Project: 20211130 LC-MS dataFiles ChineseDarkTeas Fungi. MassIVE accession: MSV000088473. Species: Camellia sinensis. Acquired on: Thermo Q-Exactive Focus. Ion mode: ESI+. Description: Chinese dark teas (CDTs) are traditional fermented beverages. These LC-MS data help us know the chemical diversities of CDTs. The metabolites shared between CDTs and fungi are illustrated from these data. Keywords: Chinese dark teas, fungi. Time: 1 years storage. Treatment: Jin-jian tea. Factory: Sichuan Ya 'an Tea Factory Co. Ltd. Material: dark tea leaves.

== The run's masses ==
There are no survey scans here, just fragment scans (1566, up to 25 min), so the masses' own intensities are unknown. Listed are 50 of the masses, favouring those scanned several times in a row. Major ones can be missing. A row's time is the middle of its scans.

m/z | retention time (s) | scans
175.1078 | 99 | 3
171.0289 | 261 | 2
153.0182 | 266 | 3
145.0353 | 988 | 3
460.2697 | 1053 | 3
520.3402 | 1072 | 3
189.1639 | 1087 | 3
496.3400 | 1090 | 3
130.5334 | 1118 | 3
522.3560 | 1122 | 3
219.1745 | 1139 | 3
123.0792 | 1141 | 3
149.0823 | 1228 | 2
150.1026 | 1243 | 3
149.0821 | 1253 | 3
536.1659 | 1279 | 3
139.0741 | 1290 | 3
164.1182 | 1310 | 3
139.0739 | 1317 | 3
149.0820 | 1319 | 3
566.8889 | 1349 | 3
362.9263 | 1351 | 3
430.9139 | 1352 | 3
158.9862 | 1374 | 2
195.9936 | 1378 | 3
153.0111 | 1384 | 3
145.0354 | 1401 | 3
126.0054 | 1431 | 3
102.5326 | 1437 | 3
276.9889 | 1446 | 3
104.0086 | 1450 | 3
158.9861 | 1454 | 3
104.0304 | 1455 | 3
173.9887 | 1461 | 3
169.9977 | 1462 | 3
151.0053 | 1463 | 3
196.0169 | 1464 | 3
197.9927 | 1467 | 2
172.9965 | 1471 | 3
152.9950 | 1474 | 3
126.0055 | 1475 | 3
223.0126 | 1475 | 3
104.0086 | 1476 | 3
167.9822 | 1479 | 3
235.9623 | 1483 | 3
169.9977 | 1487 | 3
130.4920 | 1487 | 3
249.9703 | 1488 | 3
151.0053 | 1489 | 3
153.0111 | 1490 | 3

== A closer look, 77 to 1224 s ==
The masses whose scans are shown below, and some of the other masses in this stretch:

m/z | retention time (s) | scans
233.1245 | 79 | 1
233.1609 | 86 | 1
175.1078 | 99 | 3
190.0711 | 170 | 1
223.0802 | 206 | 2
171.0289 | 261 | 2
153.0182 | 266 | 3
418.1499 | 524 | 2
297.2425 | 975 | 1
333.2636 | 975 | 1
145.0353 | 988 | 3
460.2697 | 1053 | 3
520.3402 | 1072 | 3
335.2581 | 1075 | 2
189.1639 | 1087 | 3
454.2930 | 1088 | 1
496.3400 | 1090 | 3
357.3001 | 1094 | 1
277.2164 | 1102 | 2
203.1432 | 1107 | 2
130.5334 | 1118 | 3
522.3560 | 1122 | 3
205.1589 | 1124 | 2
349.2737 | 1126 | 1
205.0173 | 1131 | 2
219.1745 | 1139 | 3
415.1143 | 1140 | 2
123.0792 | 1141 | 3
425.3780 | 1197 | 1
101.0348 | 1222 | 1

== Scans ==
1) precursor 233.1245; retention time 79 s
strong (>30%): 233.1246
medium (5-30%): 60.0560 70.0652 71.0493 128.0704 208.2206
Ion C8H17N4O4+, likely [M+H]+ of C8H16N4O4; structure open. Estimated probability 0.82. Class: Carboxylic acids and derivatives.
Structure candidates for C8H16N4O4 [M+H]+, most likely first: 0.23 NC(N)=NCCCC(N)C(=O)OC(=O)CO; 0.12 COC(=O)NC(CCCN=C(N)N)C(=O)O; 0.12 NC(N)=NCCCC(NC(=O)CO)C(=O)O; 0.53 something else
Peak assignments: 70.0652 C4H8N+; 71.0493 C4H7O+; 128.0704 C6H10NO2+; 233.1246 C8H17N4O4+ (precursor)

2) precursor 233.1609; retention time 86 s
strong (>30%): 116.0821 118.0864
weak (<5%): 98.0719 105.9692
Ion C9H21N4O3+, likely [M+H]+ of C9H20N4O3; structure open. Estimated probability 0.80.
Peak assignments: 98.0719 C4H8N3+; 116.0821 C4H10N3O+; 118.0864 C5H12NO2+

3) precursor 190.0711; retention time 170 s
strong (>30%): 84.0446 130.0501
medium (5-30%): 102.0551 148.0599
Ion C7H12NO5+, likely [M+H]+ of C7H11NO5; structure open. Estimated probability 0.99. Class: Carboxylic acids and derivatives.
Structure candidates for C7H11NO5 [M+H]+, most likely first: 0.48 N-acetyl-dl-glutamic acid, CC(=O)NC(CCC(=O)O)C(=O)O; 0.52 something else
Peak assignments: 84.0446 C4H6NO+; 102.0551 C4H8NO2+; 130.0501 C5H8NO3+; 148.0599 C5H10NO4+

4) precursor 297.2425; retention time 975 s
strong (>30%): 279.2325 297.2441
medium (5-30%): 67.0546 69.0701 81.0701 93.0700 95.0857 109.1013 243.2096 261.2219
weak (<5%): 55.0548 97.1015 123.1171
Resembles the [M+H]+ spectrum of FA 18:3;O2 (m/z 311.2217); the precursor differs by +H2 -O. Likely C18H32O3, observed as [M+H]+. The link is tentative.
Peak assignments: 81.0701 C6H9+; 93.0700 C7H9+; 95.0857 C7H11+; 97.1015 C7H13+; 109.1013 C8H13+; 123.1171 C9H15+; 261.2219 C18H29O+; 279.2325 C18H31O2+; 297.2441 C18H33O3+ (precursor)

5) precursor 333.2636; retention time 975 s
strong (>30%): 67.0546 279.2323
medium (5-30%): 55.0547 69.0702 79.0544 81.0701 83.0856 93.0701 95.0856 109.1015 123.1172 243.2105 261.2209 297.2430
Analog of 13,14-dihydro Prostaglandin F1-alpha (CCCCCC(O)CCC1C(O)CC(O)C1CCCCCCC(=O)O); mass difference -26.0157, -C2H2. Formula C18H36O5, [M+H]+. Likely change: C2H2 fewer. Treat the relationship as a lead only.
Peak assignments: 55.0547 C4H7+; 67.0546 C5H7+; 69.0702 C5H9+; 79.0544 C6H7+; 81.0701 C6H9+; 83.0856 C6H11+; 93.0701 C7H9+; 95.0856 C7H11+; 109.1015 C8H13+; 123.1172 C9H15+; 243.2105 C18H27+; 261.2209 C18H29O+; 279.2323 C18H31O2+; 297.2430 C18H33O3+

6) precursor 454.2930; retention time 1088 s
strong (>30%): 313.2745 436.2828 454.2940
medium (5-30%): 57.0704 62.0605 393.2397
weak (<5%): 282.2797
Tentatively the lipid LPE 16:0 (C21H44NO7P, [M+H]+). Estimated probability 0.63.
Peak assignments: 57.0704 C4H9+; 62.0605 C2H8NO+; 282.2797 C18H36NO+; 313.2745 C19H37O3+; 393.2397 C19H38O6P+; 436.2828 C21H43NO6P+; 454.2940 C21H45NO7P+ (precursor)

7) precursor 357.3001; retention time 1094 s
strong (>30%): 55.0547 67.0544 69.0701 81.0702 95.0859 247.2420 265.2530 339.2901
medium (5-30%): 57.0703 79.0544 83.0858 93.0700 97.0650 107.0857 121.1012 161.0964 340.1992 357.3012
Composition C21H41O4+; not identified further. Estimated probability 0.99. Class: Glycerolipids.
Peak assignments: 55.0547 C4H7+; 57.0703 C4H9+; 67.0544 C5H7+; 69.0701 C5H9+; 79.0544 C6H7+; 81.0702 C6H9+; 83.0858 C6H11+; 93.0700 C7H9+; 95.0859 C7H11+; 97.0650 C6H9O+; 107.0857 C8H11+; 121.1012 C9H13+; 161.0964 C11H13O+; 247.2420 C18H31+; 265.2530 C18H33O+; 339.2901 C21H39O3+; 357.3012 C21H41O4+ (precursor)

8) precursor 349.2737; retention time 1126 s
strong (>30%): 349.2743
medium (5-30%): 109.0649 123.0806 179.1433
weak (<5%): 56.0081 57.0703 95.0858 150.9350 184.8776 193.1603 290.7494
Ion C22H37O3+, likely [M+H]+ of C22H36O3; structure open. Estimated probability 0.92.
Structure candidates for C22H36O3 [M+H]+, most likely first: 0.50 12,15-Epoxy-13,14-dimethyleicosa-10,12,14-trienoic acid, CCCCCc1oc(C=CCCCCCCCCC(=O)O)c(C)c1C; 0.04 10-(4-octylfuran-3-yl)dec-8-enoic acid, CCCCCCCCc1cocc1CC=CCCCCCCC(=O)O; 0.46 something else
Peak assignments: 57.0703 C4H9+; 95.0858 C7H11+; 109.0649 C7H9O+; 123.0806 C8H11O+; 179.1433 C12H19O+; 349.2743 C22H37O3+ (precursor)

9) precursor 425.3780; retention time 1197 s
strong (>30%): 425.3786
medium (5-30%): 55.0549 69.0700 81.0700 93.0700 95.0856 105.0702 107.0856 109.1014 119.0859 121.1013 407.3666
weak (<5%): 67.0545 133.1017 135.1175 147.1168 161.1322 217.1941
Composition C30H49O+; not identified further. Estimated probability 1.00.
Peak assignments: 55.0549 C4H7+; 67.0545 C5H7+; 69.0700 C5H9+; 81.0700 C6H9+; 93.0700 C7H9+; 95.0856 C7H11+; 105.0702 C8H9+; 107.0856 C8H11+; 109.1014 C8H13+; 119.0859 C9H11+; 121.1013 C9H13+; 133.1017 C10H13+; 135.1175 C10H15+; 147.1168 C11H15+; 161.1322 C12H17+; 425.3786 C30H49O+ (precursor)

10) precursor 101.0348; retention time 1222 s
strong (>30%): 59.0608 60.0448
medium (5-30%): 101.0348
Ion formula probably C3H5N2O2+. Much of the strong signal is not assigned to this ion.

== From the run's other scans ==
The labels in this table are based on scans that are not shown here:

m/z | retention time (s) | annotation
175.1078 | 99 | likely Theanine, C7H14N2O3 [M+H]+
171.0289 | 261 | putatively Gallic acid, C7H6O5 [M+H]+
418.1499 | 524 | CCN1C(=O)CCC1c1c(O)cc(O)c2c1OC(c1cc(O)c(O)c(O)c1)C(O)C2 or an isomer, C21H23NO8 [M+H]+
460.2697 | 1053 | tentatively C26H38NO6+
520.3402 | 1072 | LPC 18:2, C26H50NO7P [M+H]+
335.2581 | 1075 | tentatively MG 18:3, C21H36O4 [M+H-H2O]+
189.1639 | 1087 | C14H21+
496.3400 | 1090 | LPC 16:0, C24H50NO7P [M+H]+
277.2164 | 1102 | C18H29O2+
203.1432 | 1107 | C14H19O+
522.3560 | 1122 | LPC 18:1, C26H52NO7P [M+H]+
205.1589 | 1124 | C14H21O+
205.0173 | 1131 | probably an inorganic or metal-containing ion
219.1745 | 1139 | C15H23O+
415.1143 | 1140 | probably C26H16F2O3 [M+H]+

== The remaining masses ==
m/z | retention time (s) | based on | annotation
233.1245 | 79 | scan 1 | probably C8H16N4O4 [M+H]+
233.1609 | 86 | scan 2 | probably C9H20N4O3 [M+H]+
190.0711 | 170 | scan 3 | probably C7H11NO5 [M+H]+
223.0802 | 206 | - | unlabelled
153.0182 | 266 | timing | probably [M+H-H2O]+ of the molecule that gives 171.0289 (putatively Gallic acid)
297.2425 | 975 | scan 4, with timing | probably [M+H-2H2O]+ of the molecule that gives 333.2636 (C18H36O5)
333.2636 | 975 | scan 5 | probably C18H36O5 [M+H]+
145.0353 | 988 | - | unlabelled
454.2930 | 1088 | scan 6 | tentatively LPE 16:0, C21H44NO7P [M+H]+
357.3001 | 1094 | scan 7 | C21H41O4+
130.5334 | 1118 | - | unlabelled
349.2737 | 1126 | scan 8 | probably C22H36O3 [M+H]+
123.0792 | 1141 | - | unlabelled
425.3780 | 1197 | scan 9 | C30H49O+
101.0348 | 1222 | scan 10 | tentatively C3H5N2O2+ (the spectrum may be mixed)

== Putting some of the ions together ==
- At 261 s, 2 masses probably come from one molecule, putatively Gallic acid (C7H6O5): 171.0289 [M+H]+ and 153.0182 [M+H-H2O]+.
- At 975 s, 2 masses probably come from one molecule, C18H36O5: 333.2636 [M+H]+ and 297.2425 [M+H-2H2O]+.